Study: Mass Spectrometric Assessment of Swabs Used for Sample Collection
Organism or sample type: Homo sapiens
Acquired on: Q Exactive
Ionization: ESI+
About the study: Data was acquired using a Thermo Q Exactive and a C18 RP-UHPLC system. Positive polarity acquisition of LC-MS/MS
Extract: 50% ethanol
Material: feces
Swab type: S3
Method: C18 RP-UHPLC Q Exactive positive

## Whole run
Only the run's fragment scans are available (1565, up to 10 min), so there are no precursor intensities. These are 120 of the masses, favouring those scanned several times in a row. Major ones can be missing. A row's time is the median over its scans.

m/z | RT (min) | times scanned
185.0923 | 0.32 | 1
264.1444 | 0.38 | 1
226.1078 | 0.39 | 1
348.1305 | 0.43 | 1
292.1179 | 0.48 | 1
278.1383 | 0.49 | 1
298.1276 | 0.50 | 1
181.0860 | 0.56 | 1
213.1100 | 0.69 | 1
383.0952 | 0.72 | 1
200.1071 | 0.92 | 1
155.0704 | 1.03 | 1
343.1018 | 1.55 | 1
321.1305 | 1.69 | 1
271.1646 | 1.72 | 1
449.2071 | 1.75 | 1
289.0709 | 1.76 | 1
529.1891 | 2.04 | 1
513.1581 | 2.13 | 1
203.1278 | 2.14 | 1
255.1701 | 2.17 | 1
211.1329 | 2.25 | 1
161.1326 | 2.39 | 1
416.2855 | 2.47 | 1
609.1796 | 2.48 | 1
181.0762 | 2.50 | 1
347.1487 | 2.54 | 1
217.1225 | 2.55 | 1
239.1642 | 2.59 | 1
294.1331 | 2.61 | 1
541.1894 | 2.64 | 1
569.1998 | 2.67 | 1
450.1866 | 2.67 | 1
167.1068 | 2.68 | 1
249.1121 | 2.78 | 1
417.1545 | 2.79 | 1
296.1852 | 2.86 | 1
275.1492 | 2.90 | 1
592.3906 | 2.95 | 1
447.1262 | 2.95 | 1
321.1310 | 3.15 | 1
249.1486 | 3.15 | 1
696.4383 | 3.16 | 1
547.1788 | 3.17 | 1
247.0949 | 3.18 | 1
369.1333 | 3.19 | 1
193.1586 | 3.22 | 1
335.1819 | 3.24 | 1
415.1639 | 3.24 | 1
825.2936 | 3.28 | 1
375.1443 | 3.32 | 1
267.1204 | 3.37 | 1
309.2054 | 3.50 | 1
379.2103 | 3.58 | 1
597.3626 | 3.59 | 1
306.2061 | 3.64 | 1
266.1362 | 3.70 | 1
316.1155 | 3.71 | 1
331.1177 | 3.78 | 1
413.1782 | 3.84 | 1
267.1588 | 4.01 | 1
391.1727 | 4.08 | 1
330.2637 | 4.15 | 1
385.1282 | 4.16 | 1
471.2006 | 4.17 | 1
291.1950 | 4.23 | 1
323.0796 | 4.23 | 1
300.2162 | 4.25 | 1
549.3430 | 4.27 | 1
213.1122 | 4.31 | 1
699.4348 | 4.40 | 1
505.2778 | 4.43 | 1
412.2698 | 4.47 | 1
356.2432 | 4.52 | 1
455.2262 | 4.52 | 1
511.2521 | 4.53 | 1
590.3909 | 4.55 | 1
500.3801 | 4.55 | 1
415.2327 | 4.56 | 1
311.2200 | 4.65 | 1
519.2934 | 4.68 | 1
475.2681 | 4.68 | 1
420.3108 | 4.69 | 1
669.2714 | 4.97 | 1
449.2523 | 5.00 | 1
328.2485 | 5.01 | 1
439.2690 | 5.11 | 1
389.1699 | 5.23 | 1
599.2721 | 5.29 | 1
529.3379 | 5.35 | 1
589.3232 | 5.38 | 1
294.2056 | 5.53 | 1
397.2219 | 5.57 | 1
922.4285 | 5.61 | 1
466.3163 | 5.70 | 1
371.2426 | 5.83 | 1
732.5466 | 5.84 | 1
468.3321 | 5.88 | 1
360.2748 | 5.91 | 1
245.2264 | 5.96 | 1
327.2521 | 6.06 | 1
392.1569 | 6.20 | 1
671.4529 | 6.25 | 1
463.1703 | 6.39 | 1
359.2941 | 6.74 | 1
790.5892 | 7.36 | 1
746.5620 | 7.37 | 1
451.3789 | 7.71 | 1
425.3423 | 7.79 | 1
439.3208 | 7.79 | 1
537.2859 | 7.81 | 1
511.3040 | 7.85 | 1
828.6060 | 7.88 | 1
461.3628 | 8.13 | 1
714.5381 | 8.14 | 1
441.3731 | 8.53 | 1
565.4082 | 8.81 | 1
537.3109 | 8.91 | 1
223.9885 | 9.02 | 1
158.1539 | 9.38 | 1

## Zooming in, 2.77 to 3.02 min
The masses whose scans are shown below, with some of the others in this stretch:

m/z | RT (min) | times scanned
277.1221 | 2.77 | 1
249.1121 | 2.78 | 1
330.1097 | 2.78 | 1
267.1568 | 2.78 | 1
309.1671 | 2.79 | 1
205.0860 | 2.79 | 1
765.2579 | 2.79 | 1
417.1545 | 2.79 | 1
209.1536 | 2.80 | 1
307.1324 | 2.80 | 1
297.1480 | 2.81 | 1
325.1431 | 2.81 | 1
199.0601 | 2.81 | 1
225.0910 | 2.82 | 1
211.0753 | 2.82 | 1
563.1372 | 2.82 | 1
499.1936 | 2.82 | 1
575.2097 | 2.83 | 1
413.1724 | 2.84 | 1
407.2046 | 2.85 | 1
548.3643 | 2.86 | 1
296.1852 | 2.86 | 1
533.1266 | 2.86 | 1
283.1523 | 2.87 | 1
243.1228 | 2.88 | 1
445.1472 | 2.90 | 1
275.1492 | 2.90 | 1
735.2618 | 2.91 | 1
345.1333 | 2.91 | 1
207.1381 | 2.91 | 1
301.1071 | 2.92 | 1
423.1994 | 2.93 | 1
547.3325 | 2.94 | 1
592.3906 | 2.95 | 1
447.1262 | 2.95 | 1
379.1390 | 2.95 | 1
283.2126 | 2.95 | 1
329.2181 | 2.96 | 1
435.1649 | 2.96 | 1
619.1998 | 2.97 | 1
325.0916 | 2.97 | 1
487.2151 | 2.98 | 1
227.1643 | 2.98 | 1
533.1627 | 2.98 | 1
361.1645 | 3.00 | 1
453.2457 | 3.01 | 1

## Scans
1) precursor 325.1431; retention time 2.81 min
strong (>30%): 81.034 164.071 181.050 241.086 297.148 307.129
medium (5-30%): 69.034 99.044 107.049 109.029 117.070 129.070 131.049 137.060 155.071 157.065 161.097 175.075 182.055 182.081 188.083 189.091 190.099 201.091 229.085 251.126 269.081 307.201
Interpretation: Likely formula C20H20O4 ([M+H]+, ion C20H21O4+). Estimated probability 0.84.
Annotated peaks: 297.148 = C19H21O3+ loss of CO | 269.081 = C16H13O4+ loss of C4H8 | 241.086 = C15H13O3+ loss of C5H8O | 201.091 = C13H13O2+ loss of C7H8O2 | 190.099 = C12H14O2+• | 189.091 = C12H13O2+ loss of C8H8O2 | 181.050 = C9H9O4+ loss of C11H12 | 175.075 = C11H11O2+ loss of C9H10O2 | 161.097 = C11H13O+ loss of C9H8O3 | 157.065 = C11H9O+ loss of C9H12O3 | 155.071 = C8H11O3+ loss of C12H10O | 137.060 = C8H9O2+ loss of C12H12O2 | 131.049 = C9H7O+ loss of C11H14O3 | 129.070 = C10H9+ loss of C10H12O4 | 117.070 = C9H9+ | 109.029 = C6H5O2+ | 107.049 = C7H7O+ | 99.044 = C5H7O2+ | 81.034 = C5H5O+ | 69.034 = C4H5O+

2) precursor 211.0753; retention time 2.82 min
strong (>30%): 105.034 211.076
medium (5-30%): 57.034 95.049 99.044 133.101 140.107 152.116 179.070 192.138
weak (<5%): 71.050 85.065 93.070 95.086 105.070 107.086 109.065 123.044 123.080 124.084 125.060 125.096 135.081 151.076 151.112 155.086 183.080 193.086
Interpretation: Tentative composition C14H11O2+.

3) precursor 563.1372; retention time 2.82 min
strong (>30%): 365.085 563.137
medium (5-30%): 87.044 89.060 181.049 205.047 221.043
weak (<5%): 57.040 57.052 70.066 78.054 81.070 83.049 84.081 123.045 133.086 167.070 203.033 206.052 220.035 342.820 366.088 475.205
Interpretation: Tentatively COc1cc(C(=O)OCC2OC(Oc3c(OC)cc(C(=O)O)cc3OC)C(O)C(O)C2O)cc(OC)c1O or a related isomer (C24H28O14, [M+Na]+). Estimated probability 0.60. Class: Tannins.
Annotated peaks: 563.137 = C24H28NaO14+ precursor | 365.085 = C15H18NaO9+ loss of C9H10O5 | 221.043 = C9H10NaO5+ | 205.047 = C9H10NaO4+ | 203.033 = C11H7O4+ | 181.049 = C9H9O4+ | 133.086 = C6H13O3+ | 123.045 = C7H7O2+ | 89.060 = C4H9O2+ | 87.044 = C4H7O2+ | 83.049 = C5H7O+

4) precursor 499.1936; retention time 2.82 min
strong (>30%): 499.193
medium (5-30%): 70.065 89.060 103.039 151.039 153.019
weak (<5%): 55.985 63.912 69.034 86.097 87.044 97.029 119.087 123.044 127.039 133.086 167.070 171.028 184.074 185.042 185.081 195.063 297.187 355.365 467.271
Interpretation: Low-mass fragments fit 133.086 C6H13O3+, 127.039 C6H7O3+, 123.044 C7H7O2+, 103.039 C4H7O3+, 97.029 C5H5O2+, 89.060 C4H9O2+, 87.044 C4H7O2+, 86.097 C5H12N+, 70.065 C4H8N+.

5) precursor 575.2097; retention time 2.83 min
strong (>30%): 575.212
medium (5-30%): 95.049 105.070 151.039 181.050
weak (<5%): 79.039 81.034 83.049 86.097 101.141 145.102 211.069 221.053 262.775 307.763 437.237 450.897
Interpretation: Low-mass fragments fit 145.102 C11H13+, 105.070 C8H9+, 95.049 C6H7O+, 86.097 C5H12N+, 83.049 C5H7O+, 81.034 C5H5O+, 79.039 C2H7O3+.

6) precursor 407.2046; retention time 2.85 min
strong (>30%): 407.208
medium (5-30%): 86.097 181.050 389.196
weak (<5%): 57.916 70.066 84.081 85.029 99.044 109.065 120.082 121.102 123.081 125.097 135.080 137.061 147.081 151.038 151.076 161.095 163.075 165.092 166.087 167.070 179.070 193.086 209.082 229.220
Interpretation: Low-mass fragments fit 166.087 C9H12NO2+, 165.092 C10H13O2+, 137.061 C8H9O2+, 125.097 C8H13O+, 123.081 C8H11O+, 121.102 C9H13+, 120.082 C8H10N+, 109.065 C7H9O+, 99.044 C5H7O2+, 86.097 C5H12N+, 85.029 C4H5O2+, 84.081 C5H10N+, 70.066 C4H8N+.

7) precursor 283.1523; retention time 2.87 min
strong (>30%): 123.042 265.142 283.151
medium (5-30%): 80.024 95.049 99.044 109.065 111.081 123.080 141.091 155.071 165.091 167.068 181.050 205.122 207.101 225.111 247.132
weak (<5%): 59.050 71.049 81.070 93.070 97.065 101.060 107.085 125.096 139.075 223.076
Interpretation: Precursor loses H2O to 265.142. Low-mass fragments fit 141.091 C8H13O2+, 111.081 C7H11O+, 109.065 C7H9O+, 99.044 C5H7O2+, 95.049 C6H7O+, 93.070 C7H9+, 81.070 C6H9+, 59.050 C3H7O+. Formula candidates: C13H24NaO5+, score 0.22.

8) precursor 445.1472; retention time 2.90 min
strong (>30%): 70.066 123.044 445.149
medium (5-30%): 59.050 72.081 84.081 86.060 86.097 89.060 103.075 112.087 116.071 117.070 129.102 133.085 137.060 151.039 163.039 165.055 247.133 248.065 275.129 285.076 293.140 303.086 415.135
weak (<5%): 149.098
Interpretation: Low-mass fragments fit 123.044 C7H7O2+, 117.070 C9H9+, 116.071 C5H10NO2+, 112.087 C5H10N3+, 103.075 C5H11O2+, 89.060 C4H9O2+, 86.097 C5H12N+, 86.060 C4H8NO+, 84.081 C5H10N+, 72.081 C4H10N+, 70.066 C4H8N+, 59.050 C3H7O+. Formula candidates: C19H21N6O7+, score 0.13.

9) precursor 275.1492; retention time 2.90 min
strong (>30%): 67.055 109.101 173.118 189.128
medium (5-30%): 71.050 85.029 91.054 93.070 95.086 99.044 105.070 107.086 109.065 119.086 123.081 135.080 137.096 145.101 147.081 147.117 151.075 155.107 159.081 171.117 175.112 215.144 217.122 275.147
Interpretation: Tentative composition C13H23O6+. This scan alone may not settle the call. Estimated probability 0.85.
Annotated peaks: 275.147 = C13H23O6+ precursor | 175.112 = C12H15O+ | 173.118 = C9H17O3+ loss of C4H6O3 | 159.081 = C11H11O+ | 155.107 = C9H15O2+ loss of C4H8O4 | 151.075 = C9H11O2+ | 147.117 = C11H15+ | 147.081 = C10H11O+ | 145.101 = C11H13+ | 137.096 = C9H13O+ loss of C4H10O5 | 135.080 = C9H11O+ | 123.081 = C8H11O+ loss of C5H12O5 | 119.086 = C9H11+ | 109.101 = C8H13+ loss of C5H10O6 | 109.065 = C7H9O+ loss of C6H14O5 | 107.086 = C8H11+ loss of C5H12O6 | 105.070 = C8H9+ | 99.044 = C5H7O2+ loss of C8H16O4 | 95.086 = C7H11+ loss of C6H12O6 | 93.070 = C7H9+ loss of C6H14O6 | 91.054 = C7H7+ | 85.029 = C4H5O2+ loss of C9H18O4 | 71.050 = C4H7O+ | 67.055 = C5H7+

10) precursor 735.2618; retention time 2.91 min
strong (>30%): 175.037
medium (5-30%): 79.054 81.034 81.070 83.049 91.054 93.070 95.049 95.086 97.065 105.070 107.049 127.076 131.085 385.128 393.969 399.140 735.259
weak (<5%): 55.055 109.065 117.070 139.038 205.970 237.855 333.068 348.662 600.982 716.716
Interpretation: Low-mass fragments fit 131.085 C10H11+, 127.076 C7H11O2+, 107.049 C7H7O+, 105.070 C8H9+, 97.065 C6H9O+, 95.086 C7H11+, 95.049 C6H7O+, 93.070 C7H9+, 91.054 C7H7+, 83.049 C5H7O+, 81.070 C6H9+, 81.034 C5H5O+, 79.054 C6H7+. Formula candidates: C37H44NaO14+, score 0.17.

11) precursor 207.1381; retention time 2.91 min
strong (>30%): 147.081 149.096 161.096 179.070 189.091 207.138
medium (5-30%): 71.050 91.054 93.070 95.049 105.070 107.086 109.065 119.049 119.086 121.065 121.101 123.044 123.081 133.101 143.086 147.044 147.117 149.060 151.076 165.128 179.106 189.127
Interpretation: Likely formula C13H18O2 ([M+H]+, ion C13H19O2+). Estimated probability 0.74.
Annotated peaks: 207.138 = C13H19O2+ precursor | 189.127 = C13H17O+ loss of H2O | 179.106 = C11H15O2+ loss of C2H4 | 165.128 = C11H17O+ loss of C2H2O | 161.096 = C11H13O+ loss of C2H6O | 151.076 = C9H11O2+ loss of C4H8 | 149.096 = C10H13O+ loss of C3H6O | 149.060 = C9H9O2+ loss of C4H10 | 147.117 = C11H15+ loss of C2H4O2 | 147.081 = C10H11O+ loss of C3H8O | 143.086 = C11H11+ | 133.101 = C10H13+ loss of C3H6O2 | 123.081 = C8H11O+ loss of C5H8O | 123.044 = C7H7O2+ loss of C6H12 | 121.101 = C9H13+ loss of C4H6O2 | 121.065 = C8H9O+ loss of C5H10O | 119.086 = C9H11+ loss of C4H8O2 | 119.049 = C8H7O+ loss of C5H12O | 109.065 = C7H9O+ loss of C6H10O | 107.086 = C8H11+ loss of C5H8O2 | 105.070 = C8H9+ loss of C5H10O2 | 95.049 = C6H7O+ loss of C7H12O | 93.070 = C7H9+ loss of C6H10O2 | 91.054 = C7H7+ loss of C6H12O2 | 71.050 = C4H7O+ loss of C9H12O

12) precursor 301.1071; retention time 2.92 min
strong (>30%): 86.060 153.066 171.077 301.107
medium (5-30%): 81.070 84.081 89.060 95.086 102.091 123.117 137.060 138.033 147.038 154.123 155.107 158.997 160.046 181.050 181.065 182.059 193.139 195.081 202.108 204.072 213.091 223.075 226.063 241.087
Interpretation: Precursor loses C2H4O2 to 241.087. Low-mass fragments fit 171.077 C7H11N2O3+, 155.107 C9H15O2+, 154.123 C9H16NO+, 153.066 C7H9N2O2+, 102.091 C5H12NO+, 95.086 C7H11+, 89.060 C4H9O2+, 86.060 C4H8NO+, 84.081 C5H10N+, 81.070 C6H9+.

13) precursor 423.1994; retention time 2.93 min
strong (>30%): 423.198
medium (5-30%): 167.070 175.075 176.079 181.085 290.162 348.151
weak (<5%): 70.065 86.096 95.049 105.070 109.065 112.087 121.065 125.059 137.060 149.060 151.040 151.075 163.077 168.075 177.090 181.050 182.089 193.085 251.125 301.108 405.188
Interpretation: Low-mass fragments fit 112.087 C5H10N3+, 105.070 C8H9+, 95.049 C6H7O+, 86.096 C5H12N+, 70.065 C4H8N+. Formula candidates: C18H27N6O6+, score 0.13.

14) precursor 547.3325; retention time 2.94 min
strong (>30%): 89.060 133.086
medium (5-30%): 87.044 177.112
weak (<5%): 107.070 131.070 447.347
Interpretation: Likely dodecaethylene glycol, OCCOCCOCCOCCOCCOCCOCCOCCOCCOCCOCCOCCO or a close isomer (C24H50O13, [M+H]+). Estimated probability 0.82. Class: Organooxygen compounds.
Annotated peaks: 177.112 = C8H17O4+ | 133.086 = C6H13O3+ | 89.060 = C4H9O2+ | 87.044 = C4H7O2+
Candidates for C24H50O13 [M+H]+, with the chance of each: dodecaethylene glycol, OCCOCCOCCOCCOCCOCCOCCOCCOCCOCCOCCOCCO, p=42% | something else, p=58%

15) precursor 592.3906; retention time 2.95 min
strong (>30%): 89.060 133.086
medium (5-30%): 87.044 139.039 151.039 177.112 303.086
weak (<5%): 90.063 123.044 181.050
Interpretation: Likely formula C26H54O13 ([M+NH4]+, ion C26H58NO13+). Estimated probability 0.74. Class: Organooxygen compounds.
Annotated peaks: 177.112 = C8H17O4+ | 151.039 = C8H7O3+ | 139.039 = C7H7O3+ | 133.086 = C6H13O3+ | 89.060 = C4H9O2+ | 87.044 = C4H7O2+

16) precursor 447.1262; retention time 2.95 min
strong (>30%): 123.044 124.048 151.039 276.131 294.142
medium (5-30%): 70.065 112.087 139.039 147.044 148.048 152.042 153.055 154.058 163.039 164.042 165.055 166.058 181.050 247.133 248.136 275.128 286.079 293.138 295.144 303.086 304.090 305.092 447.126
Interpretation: Low-mass fragments fit 153.055 C8H9O3+, 139.039 C7H7O3+, 123.044 C7H7O2+, 112.087 C5H10N3+, 70.065 C4H8N+. Formula candidates: C17H23N2O12+, score 0.18.

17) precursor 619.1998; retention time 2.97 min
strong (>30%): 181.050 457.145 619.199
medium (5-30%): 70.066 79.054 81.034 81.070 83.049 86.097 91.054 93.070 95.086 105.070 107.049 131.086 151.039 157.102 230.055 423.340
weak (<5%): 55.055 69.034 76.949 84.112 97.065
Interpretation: Low-mass fragments fit 157.102 C12H13+, 131.086 C10H11+, 105.070 C8H9+, 97.065 C6H9O+, 95.086 C7H11+, 93.070 C7H9+, 91.054 C7H7+, 86.097 C5H12N+, 83.049 C5H7O+, 81.070 C6H9+, 81.034 C5H5O+, 79.054 C6H7+, 70.066 C4H8N+, 69.034 C4H5O+, 55.055 C4H7+. Formula candidates: C25H35N2O16+, score 0.23.

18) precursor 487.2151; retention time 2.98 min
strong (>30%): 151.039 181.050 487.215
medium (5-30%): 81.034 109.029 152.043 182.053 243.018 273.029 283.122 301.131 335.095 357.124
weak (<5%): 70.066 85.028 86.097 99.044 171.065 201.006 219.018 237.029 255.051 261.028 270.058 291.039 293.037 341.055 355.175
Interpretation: Tentative composition C21H36NaO11+. Estimated probability 0.51.
Annotated peaks: 487.215 = C21H36NaO11+ precursor | 335.095 = C11H20NaO10+ loss of C10H16O | 181.050 = C9H9O4+ | 171.065 = C8H11O4+ | 151.039 = C8H7O3+ | 109.029 = C6H5O2+ | 85.028 = C4H5O2+ | 81.034 = C5H5O+

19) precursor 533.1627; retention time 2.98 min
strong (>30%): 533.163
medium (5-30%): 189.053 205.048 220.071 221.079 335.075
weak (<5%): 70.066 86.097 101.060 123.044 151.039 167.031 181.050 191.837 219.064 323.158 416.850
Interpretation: Likely formula C24H30O12 ([M+Na]+, ion C24H30NaO12+). Estimated probability 0.88.
Annotated peaks: 533.163 = C24H30NaO12+ precursor | 335.075 = C14H16NaO8+ loss of C10H14O4 | 221.079 = C10H14NaO4+ | 220.071 = C10H13NaO4+• | 205.048 = C9H10NaO4+ | 189.053 = C9H10NaO3+ | 181.050 = C9H9O4+

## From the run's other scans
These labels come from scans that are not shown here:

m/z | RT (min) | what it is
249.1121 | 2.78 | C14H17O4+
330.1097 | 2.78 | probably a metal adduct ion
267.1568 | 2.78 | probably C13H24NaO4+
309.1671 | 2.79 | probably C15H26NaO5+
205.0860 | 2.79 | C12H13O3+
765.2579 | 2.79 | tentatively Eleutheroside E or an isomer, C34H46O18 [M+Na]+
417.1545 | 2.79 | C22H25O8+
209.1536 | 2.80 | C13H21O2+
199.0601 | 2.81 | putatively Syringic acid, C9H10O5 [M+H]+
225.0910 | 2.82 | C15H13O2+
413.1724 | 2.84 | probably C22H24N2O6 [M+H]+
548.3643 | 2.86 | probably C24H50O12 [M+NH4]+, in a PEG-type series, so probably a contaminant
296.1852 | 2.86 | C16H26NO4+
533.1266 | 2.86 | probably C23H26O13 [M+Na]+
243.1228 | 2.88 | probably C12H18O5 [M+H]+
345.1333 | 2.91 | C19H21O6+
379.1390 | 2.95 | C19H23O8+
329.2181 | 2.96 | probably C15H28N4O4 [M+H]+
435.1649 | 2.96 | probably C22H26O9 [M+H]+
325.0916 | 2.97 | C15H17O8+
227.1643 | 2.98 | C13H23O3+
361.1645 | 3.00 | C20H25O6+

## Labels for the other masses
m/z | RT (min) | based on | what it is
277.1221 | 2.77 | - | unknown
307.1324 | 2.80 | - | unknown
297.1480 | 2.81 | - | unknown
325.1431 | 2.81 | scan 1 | probably C20H20O4 [M+H]+
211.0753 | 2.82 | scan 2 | tentatively C14H11O2+
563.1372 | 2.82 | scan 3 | tentatively COc1cc(C(=O)OCC2OC(Oc3c(OC)cc(C(=O)O)cc3OC)C(O)C(O)C2O)cc(OC)c1O or an isomer, C24H28O14 [M+Na]+
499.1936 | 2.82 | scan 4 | unknown
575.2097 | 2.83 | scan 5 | unknown
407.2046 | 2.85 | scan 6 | unknown
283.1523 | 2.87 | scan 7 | unknown
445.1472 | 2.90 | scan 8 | unknown
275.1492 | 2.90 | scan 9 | tentatively C13H23O6+
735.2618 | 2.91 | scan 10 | unknown
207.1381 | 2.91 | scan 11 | probably C13H18O2 [M+H]+
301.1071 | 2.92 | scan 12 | unknown
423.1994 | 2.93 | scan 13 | unknown
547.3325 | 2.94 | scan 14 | likely dodecaethylene glycol or an isomer, C24H50O13 [M+H]+, usually a lab contaminant
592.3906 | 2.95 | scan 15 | probably C26H54O13 [M+NH4]+, in a PEG-type series, so probably a contaminant
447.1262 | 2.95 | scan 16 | unknown
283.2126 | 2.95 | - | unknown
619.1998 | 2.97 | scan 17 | unknown
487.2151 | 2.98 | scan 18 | tentatively C21H36NaO11+
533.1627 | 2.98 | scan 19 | probably C24H30O12 [M+Na]+
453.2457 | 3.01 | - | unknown